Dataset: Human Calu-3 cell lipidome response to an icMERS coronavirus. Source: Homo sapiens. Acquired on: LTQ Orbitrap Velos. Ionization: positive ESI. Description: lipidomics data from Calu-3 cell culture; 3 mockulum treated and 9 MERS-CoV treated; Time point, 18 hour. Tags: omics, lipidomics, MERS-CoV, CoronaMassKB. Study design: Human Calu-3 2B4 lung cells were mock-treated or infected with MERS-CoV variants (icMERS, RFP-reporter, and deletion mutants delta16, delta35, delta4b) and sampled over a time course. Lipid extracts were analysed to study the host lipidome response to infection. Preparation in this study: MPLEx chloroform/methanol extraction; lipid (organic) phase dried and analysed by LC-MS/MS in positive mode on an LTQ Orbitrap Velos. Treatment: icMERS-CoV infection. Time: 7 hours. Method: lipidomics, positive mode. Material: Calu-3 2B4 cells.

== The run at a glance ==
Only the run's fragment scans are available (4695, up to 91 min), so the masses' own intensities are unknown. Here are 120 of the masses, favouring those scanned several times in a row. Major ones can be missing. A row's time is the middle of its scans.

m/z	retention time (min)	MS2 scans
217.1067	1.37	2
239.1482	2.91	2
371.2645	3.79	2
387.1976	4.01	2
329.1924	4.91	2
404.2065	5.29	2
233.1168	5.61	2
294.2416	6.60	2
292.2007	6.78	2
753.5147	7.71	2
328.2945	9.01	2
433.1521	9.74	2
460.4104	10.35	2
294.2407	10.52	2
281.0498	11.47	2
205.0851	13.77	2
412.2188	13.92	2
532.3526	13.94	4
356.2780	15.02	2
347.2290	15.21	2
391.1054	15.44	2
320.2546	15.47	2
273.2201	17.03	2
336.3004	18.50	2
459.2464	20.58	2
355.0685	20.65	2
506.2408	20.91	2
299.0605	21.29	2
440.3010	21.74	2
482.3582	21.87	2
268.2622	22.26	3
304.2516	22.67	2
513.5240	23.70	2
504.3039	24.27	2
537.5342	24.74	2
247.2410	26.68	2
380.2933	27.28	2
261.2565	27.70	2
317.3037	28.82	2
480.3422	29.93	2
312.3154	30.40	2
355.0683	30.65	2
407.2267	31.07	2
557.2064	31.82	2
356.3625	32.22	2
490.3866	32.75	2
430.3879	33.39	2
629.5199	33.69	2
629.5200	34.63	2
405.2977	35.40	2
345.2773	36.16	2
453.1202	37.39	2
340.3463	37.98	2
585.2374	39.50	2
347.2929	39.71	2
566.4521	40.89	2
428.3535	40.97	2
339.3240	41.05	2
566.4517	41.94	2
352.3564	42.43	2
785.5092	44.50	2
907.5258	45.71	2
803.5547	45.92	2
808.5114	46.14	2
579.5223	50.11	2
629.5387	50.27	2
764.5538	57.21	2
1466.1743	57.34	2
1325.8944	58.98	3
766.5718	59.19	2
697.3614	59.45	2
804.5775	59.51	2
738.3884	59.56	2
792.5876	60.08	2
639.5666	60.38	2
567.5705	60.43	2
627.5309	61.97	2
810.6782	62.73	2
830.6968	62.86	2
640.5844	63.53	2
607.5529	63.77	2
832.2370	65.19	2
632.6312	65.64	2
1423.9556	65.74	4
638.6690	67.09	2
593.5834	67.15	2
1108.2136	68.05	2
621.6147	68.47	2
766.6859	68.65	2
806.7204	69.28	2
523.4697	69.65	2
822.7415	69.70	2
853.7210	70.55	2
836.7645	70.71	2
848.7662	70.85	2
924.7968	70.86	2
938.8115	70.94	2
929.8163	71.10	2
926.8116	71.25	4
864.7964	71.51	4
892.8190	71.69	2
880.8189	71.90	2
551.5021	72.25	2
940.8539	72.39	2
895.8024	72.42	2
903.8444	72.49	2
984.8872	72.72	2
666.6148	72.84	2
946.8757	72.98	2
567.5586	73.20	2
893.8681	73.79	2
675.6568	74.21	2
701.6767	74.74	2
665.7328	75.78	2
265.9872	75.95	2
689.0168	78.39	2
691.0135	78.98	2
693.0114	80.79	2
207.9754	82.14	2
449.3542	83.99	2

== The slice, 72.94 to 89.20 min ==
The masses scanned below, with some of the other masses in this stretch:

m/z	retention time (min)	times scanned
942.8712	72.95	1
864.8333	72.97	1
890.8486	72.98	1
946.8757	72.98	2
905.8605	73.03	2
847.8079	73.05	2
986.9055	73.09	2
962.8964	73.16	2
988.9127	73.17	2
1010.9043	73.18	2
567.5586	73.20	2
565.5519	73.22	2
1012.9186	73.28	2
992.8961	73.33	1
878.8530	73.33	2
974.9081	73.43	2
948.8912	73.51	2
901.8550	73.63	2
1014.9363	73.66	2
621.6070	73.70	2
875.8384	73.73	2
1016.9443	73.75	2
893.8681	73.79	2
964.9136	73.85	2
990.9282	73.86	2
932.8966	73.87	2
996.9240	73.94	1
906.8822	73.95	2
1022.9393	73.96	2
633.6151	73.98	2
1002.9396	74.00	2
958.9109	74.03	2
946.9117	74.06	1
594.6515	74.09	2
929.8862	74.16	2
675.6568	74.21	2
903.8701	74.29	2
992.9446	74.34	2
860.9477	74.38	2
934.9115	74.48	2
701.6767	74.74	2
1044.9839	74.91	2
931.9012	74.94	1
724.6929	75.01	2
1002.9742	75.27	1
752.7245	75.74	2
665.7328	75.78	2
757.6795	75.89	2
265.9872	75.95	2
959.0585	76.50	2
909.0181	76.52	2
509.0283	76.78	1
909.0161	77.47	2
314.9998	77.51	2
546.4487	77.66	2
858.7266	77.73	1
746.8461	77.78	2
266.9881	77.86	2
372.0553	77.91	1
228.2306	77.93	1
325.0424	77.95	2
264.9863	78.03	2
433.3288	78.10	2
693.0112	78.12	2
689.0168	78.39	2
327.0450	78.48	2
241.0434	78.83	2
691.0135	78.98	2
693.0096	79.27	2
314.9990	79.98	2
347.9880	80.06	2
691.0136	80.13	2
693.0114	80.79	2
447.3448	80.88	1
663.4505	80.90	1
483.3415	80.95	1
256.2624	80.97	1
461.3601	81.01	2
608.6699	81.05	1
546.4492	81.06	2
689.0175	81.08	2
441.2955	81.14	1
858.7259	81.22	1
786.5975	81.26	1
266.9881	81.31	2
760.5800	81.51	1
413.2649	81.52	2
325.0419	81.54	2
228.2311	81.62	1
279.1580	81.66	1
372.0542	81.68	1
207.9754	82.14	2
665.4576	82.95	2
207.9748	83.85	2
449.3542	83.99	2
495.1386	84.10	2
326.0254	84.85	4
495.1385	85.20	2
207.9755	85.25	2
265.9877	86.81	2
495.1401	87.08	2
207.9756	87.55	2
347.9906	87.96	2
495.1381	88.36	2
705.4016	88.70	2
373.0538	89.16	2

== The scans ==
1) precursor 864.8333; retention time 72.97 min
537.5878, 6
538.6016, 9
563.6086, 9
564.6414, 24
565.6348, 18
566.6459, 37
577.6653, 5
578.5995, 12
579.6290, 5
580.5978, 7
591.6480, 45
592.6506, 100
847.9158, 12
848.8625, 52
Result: Ion formula probably C55H110NO5+.

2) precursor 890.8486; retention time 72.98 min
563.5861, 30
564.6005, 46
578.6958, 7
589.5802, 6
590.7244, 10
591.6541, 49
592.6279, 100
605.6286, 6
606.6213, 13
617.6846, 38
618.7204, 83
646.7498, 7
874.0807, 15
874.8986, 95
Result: Ion formula probably C57H112NO5+. A better scan would help confirm this.

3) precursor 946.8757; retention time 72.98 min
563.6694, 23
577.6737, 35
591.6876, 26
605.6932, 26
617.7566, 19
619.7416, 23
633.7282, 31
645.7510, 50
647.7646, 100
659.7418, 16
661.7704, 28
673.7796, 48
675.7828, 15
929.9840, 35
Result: Ion formula probably C60H116NO6+.

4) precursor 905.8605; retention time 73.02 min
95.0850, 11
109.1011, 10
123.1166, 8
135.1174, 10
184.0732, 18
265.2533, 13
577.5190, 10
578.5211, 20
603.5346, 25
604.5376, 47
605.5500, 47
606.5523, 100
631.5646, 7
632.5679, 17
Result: Ion formula probably C57H113N2O5+. A better scan would help confirm this.

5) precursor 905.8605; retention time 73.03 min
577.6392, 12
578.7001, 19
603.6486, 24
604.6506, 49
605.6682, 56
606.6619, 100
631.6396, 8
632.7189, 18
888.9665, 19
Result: Ion formula probably C57H113N2O5+. A better scan would help confirm this.

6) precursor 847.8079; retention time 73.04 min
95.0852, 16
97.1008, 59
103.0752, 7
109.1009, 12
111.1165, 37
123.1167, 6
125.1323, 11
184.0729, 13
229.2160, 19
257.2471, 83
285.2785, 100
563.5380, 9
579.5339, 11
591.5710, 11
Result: Ion formula probably C55H107O5+.
Annotated peaks:
m/z 591.5710 C39H75O3+
m/z 579.5339 C37H71O4+
m/z 563.5380 C37H71O3+
m/z 285.2785 C18H37O2+
m/z 257.2471 C16H33O2+
m/z 229.2160 C14H29O2+
m/z 125.1323 C9H17+
m/z 123.1167 C9H15+
m/z 111.1165 C8H15+
m/z 109.1009 C8H13+
m/z 103.0752 C5H11O2+
m/z 97.1008 C7H13+
m/z 95.0852 C7H11+

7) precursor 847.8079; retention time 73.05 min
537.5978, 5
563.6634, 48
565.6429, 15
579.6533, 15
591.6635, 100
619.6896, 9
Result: Ion formula probably C55H107O5+. A better scan would help confirm this.

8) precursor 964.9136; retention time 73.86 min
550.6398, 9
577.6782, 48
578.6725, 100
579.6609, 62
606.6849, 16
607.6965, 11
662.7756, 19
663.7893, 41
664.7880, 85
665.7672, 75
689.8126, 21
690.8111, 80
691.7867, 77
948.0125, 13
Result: Ion formula probably C61H120NO6+. What was isolated is the M+2 isotope of that ion.

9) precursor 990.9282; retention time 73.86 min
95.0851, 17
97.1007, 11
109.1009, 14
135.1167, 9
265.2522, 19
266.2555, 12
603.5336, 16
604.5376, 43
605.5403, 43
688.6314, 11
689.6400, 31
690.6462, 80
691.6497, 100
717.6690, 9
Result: By mass alone: 135.1167 C10H15+, 109.1009 C8H13+, 97.1007 C7H13+, 95.0851 C7H11+.

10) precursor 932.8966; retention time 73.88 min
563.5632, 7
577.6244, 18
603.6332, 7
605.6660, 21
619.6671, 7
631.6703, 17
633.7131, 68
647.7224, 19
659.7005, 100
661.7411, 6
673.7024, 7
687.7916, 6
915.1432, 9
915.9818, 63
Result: Ion formula probably C60H118NO5+. A better scan would help confirm this.

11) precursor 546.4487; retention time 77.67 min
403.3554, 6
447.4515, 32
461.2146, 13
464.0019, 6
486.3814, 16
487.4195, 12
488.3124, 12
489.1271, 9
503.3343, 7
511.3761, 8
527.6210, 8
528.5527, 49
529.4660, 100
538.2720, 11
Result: Ion formula probably C34H60NO4+. A better scan would help confirm this. Some main peaks are unassigned, so the spectrum may be mixed.

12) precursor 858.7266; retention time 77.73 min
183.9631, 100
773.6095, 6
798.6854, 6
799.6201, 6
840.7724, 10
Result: A weak lead: PC O-42:1, C50H100NO7P, [M+H]+. Another ion of the same compound would help confirm this. Estimated probability 0.55.
Annotated peaks:
m/z 183.9631 C2H3NO7P+

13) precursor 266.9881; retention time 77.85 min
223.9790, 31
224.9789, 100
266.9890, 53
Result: Reads as inorganic or metal-containing ion. Estimated probability 0.80.

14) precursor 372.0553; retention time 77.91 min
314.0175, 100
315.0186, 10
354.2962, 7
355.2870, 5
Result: Reads as inorganic or metal-containing ion. A better scan would help confirm this. Estimated probability 0.61.

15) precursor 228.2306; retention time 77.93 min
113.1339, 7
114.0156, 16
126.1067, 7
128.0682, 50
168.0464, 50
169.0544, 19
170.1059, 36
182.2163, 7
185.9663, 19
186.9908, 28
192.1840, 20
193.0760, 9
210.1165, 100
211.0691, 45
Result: Ion formula probably C14H30NO+. A better scan would help confirm this. Some main peaks are unassigned, so the spectrum may be mixed.

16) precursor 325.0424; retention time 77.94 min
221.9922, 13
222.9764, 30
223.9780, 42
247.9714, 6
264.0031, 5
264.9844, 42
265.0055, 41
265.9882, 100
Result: Probably not a sample metabolite as such: calcium adduct ion, CaC16H15NO2S+. Estimated probability 0.63.

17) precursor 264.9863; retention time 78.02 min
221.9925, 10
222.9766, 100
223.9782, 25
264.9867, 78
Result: Candidate ion formulas, none certain: C4H11O9P2+ 0.18. Mass differences fit C2H2O to 222.9766.

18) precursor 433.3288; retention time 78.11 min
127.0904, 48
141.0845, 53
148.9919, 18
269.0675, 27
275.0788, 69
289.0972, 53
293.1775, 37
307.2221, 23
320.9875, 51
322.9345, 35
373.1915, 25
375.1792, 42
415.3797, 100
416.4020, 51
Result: Ion formula probably C27H45O4+. Some main peaks are unassigned, so the spectrum may be mixed.

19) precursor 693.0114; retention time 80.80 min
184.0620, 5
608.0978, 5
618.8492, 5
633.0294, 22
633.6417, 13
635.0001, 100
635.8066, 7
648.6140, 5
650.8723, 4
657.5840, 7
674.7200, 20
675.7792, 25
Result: Reads as inorganic or metal-containing ion. A better scan would help confirm this. Estimated probability 0.78.

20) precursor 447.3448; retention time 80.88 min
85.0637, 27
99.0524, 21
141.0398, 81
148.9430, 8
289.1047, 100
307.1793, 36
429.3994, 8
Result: Ion formula probably C28H47O4+. A better scan would help confirm this. Some main peaks are unassigned, so the spectrum may be mixed.

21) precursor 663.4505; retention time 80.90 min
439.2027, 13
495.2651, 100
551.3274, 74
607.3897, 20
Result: Tentatively Tris(2,4-di-tert-butylphenyl)phosphate, CC(C)(C)c1ccc(OP(=O)(Oc2ccc(C(C)(C)C)cc2C(C)(C)C)Oc2ccc(C(C)(C)C)cc2C(C)(C)C)c(C(C)(C)C)c1 (C42H63O4P, [M+H]+). Estimated probability 0.54. Likely class: Organic phosphoric acids and derivatives.
Annotated peaks:
m/z 607.3897 C38H56O4P+
m/z 551.3274 C34H48O4P+
m/z 495.2651 C30H40O4P+
m/z 439.2027 C26H32O4P+
Candidates for C42H63O4P [M+H]+, with the chance of each:
Tris(2,4-di-tert-butylphenyl)phosphate, CC(C)(C)c1ccc(OP(=O)(Oc2ccc(C(C)(C)C)cc2C(C)(C)C)Oc2ccc(C(C)(C)C)cc2C(C)(C)C)c(C(C)(C)C)c1, p=54%
tris(3,5-ditert-butylphenyl) phosphate, CC(C)(C)c1cc(OP(=O)(Oc2cc(C(C)(C)C)cc(C(C)(C)C)c2)Oc2cc(C(C)(C)C)cc(C(C)(C)C)c2)cc(C(C)(C)C)c1, p=4%
other, p=42%

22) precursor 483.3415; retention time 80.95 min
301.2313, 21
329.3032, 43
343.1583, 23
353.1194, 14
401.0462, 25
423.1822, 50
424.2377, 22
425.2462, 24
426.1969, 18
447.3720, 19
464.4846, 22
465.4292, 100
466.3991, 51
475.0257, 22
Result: Ion formula probably C29H48NaO4+. Another ion of the same compound would help confirm this.

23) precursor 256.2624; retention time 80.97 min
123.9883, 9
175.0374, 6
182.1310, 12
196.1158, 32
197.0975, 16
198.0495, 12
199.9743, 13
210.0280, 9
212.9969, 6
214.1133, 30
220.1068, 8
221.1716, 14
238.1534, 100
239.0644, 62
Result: Ion formula probably C16H34NO+. A better scan would help confirm this. Some main peaks are unassigned, so the spectrum may be mixed.

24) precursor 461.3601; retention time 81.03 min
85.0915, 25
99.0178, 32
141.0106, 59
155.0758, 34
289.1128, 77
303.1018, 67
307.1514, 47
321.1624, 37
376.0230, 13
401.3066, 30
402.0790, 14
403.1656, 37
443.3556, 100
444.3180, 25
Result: Ion formula probably C29H49O4+. Some main peaks are unassigned, so the spectrum may be mixed.

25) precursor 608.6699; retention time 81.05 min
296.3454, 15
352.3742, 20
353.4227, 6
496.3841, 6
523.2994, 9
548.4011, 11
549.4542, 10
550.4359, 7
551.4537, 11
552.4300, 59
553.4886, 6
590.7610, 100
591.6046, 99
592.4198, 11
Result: Reads as inorganic or metal-containing ion. Estimated probability 0.80.

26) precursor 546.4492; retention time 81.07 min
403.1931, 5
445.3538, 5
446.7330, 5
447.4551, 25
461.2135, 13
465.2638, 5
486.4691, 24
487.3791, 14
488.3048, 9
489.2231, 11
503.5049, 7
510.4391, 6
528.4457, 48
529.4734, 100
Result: Ion formula probably C34H60NO4+.

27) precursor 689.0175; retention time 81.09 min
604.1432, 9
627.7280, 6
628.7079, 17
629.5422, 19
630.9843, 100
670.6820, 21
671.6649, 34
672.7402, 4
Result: Reads as inorganic or metal-containing ion. Estimated probability 0.65.

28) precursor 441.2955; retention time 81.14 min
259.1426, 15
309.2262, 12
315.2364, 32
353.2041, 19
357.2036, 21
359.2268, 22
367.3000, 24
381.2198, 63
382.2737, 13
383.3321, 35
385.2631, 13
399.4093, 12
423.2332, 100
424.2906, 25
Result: Ion formula probably C26H42NaO4+. Another ion of the same compound would help confirm this.

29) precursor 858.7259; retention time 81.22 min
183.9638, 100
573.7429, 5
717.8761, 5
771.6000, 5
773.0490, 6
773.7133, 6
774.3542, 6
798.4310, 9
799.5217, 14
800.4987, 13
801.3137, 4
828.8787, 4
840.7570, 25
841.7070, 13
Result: A weak lead: PC O-42:1, C50H100NO7P, [M+H]+. Another ion of the same compound would help confirm this. Estimated probability 0.68.
Annotated peaks:
m/z 841.7070 C50H98O7P+
m/z 773.7133 C47H98O5P+
m/z 183.9638 C2H3NO7P+

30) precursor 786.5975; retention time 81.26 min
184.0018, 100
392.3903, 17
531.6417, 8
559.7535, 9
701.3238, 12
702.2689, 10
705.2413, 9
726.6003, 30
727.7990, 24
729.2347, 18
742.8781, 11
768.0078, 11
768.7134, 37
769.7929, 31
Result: Ion formula probably C44H85NO8P+.

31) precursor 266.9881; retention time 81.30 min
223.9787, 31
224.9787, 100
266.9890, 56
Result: Reads as inorganic or metal-containing ion. Estimated probability 0.80.

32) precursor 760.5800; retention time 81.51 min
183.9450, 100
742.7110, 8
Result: Ion formula probably C42H83NO8P+. A better scan would help confirm this. Some main peaks are unassigned, so the spectrum may be mixed.

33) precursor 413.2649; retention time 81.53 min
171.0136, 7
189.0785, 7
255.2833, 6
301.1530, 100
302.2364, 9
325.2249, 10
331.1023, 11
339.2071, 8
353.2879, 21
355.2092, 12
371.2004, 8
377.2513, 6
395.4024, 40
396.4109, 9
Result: Ion formula probably C24H38NaO4+. A better scan would help confirm this.

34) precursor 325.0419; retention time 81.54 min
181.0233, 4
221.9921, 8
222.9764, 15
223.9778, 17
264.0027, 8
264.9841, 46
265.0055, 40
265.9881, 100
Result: Probably not a sample metabolite as such: calcium adduct ion, CaC16H15NO2S+. Estimated probability 0.63.

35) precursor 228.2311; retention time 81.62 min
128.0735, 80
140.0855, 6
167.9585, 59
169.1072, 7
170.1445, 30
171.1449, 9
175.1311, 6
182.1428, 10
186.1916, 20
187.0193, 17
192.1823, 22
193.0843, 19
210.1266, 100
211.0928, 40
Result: Ion formula probably C14H30NO+. Some main peaks are unassigned, so the spectrum may be mixed.

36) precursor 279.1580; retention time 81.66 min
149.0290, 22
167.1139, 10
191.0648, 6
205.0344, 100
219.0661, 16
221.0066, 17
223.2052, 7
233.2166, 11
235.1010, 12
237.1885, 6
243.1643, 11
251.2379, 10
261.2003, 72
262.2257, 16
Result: Ion formula C16H23O4+; adduct and structure open. A better scan would help confirm this. Some main peaks are unassigned, so the spectrum may be mixed.

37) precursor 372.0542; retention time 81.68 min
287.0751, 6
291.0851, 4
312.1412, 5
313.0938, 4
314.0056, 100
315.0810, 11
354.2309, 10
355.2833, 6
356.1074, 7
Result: Reads as inorganic or metal-containing ion. A better scan would help confirm this. Estimated probability 0.78.

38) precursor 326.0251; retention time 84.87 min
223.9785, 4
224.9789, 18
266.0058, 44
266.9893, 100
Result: Ion C12H12N3O4S2+; neutral C12H11N3O4S2, RDBE 9; structure open.
Annotated peaks:
m/z 266.9893 C10H7N2O3S2+
m/z 266.0058 C10H8N3O2S2+
m/z 224.9789 C8H5N2O2S2+
m/z 223.9785 C4H6N3O4S2+

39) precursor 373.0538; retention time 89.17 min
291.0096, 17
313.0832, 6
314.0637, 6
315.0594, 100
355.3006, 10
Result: Reads as inorganic or metal-containing ion. A better scan would help confirm this. Estimated probability 0.78.

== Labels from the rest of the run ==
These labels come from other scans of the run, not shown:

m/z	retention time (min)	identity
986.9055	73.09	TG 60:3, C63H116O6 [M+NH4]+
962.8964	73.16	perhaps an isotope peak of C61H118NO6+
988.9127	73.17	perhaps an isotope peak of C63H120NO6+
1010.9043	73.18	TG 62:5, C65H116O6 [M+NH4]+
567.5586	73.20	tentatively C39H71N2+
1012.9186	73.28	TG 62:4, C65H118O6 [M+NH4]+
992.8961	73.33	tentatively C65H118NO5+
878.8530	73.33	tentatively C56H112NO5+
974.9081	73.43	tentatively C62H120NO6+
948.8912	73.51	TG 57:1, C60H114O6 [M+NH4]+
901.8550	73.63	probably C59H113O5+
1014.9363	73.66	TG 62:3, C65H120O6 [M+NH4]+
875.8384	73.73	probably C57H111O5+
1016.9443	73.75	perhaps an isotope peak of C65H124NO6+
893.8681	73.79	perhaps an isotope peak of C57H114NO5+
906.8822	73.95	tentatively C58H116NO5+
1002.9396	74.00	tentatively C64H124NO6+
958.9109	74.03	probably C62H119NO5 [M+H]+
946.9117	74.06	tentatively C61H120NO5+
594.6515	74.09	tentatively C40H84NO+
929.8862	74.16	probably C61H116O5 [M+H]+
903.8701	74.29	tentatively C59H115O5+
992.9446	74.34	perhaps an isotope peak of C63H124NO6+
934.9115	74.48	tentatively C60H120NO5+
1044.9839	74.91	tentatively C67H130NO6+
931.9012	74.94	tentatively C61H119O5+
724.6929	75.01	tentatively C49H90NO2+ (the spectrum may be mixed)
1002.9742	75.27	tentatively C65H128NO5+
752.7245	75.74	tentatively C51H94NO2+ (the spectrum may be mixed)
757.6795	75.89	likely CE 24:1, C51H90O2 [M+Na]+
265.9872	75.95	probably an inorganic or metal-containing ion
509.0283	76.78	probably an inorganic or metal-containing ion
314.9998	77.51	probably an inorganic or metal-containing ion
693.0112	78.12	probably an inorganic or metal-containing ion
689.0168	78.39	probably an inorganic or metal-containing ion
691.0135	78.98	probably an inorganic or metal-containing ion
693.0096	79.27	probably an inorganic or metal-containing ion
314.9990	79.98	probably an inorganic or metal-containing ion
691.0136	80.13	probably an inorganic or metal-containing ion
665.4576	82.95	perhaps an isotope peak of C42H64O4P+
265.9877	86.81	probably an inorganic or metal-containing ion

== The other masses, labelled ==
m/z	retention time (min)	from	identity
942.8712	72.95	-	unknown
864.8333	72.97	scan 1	tentatively C55H110NO5+
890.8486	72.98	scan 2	tentatively C57H112NO5+
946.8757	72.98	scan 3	tentatively C60H116NO6+
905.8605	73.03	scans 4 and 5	tentatively C57H113N2O5+
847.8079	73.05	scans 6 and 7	tentatively C55H107O5+
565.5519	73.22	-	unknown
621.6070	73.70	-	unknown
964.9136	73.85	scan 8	perhaps an isotope peak of C61H120NO6+
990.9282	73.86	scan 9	unknown
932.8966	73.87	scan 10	tentatively C60H118NO5+
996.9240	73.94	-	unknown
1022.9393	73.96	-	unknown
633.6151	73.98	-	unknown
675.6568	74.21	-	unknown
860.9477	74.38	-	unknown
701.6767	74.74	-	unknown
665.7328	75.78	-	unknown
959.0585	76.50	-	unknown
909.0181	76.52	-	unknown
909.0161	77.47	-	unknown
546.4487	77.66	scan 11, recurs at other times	tentatively C34H60NO4+ (the spectrum may be mixed) (perhaps background, or a peak's tail)
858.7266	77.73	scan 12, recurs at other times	tentatively PC O-42:1, C50H100NO7P [M+H]+ (perhaps background, or a peak's tail)
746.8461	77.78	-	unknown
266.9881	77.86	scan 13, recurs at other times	probably an inorganic or metal-containing ion (perhaps background, or a peak's tail)
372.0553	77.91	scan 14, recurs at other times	probably an inorganic or metal-containing ion (perhaps background, or a peak's tail)
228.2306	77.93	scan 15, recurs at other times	tentatively C14H30NO+ (the spectrum may be mixed) (perhaps background, or a peak's tail)
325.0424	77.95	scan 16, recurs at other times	probably a calcium adduct ion (perhaps background, or a peak's tail)
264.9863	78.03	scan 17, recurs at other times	unknown (perhaps background, or a peak's tail)
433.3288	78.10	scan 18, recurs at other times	tentatively C27H45O4+ (the spectrum may be mixed) (perhaps background, or a peak's tail)
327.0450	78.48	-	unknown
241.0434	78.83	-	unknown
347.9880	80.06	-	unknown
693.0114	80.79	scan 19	probably an inorganic or metal-containing ion
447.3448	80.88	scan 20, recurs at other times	tentatively C28H47O4+ (the spectrum may be mixed) (perhaps background, or a peak's tail)
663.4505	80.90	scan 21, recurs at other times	tentatively Tris(2,4-di-tert-butylphenyl)phosphate, C42H63O4P [M+H]+, usually a lab contaminant (perhaps background, or a peak's tail)
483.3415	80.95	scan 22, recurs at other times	tentatively C29H48NaO4+ (perhaps background, or a peak's tail)
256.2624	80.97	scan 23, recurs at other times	tentatively C16H34NO+ (the spectrum may be mixed) (perhaps background, or a peak's tail)
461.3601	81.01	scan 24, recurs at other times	tentatively C29H49O4+ (the spectrum may be mixed) (perhaps background, or a peak's tail)
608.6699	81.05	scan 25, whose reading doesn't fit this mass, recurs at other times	unknown (perhaps background, or a peak's tail)
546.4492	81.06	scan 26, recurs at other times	tentatively C34H60NO4+ (perhaps background, or a peak's tail)
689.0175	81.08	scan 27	probably an inorganic or metal-containing ion
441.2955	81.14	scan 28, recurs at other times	tentatively C26H42NaO4+ (perhaps background, or a peak's tail)
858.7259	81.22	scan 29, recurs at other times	tentatively PC O-42:1, C50H100NO7P [M+H]+ (perhaps background, or a peak's tail)
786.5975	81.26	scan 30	tentatively C44H85NO8P+
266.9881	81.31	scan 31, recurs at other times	probably an inorganic or metal-containing ion (perhaps background, or a peak's tail)
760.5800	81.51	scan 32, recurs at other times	tentatively C42H83NO8P+ (the spectrum may be mixed) (perhaps background, or a peak's tail)
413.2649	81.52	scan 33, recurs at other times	tentatively C24H38NaO4+ (perhaps background, or a peak's tail)
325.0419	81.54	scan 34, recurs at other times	probably a calcium adduct ion (perhaps background, or a peak's tail)
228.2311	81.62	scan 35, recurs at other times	tentatively C14H30NO+ (the spectrum may be mixed) (perhaps background, or a peak's tail)
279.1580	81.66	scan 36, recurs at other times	probably C16H23O4+ (the spectrum may be mixed) (perhaps background, or a peak's tail)
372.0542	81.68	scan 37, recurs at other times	probably an inorganic or metal-containing ion (perhaps background, or a peak's tail)
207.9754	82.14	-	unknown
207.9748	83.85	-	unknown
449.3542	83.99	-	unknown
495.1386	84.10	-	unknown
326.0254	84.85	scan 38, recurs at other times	C12H12N3O4S2+ (perhaps background, or a peak's tail)
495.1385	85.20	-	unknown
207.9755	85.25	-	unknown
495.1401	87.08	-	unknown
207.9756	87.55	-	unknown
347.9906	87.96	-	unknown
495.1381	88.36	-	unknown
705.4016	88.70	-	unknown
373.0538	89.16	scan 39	probably an inorganic or metal-containing ion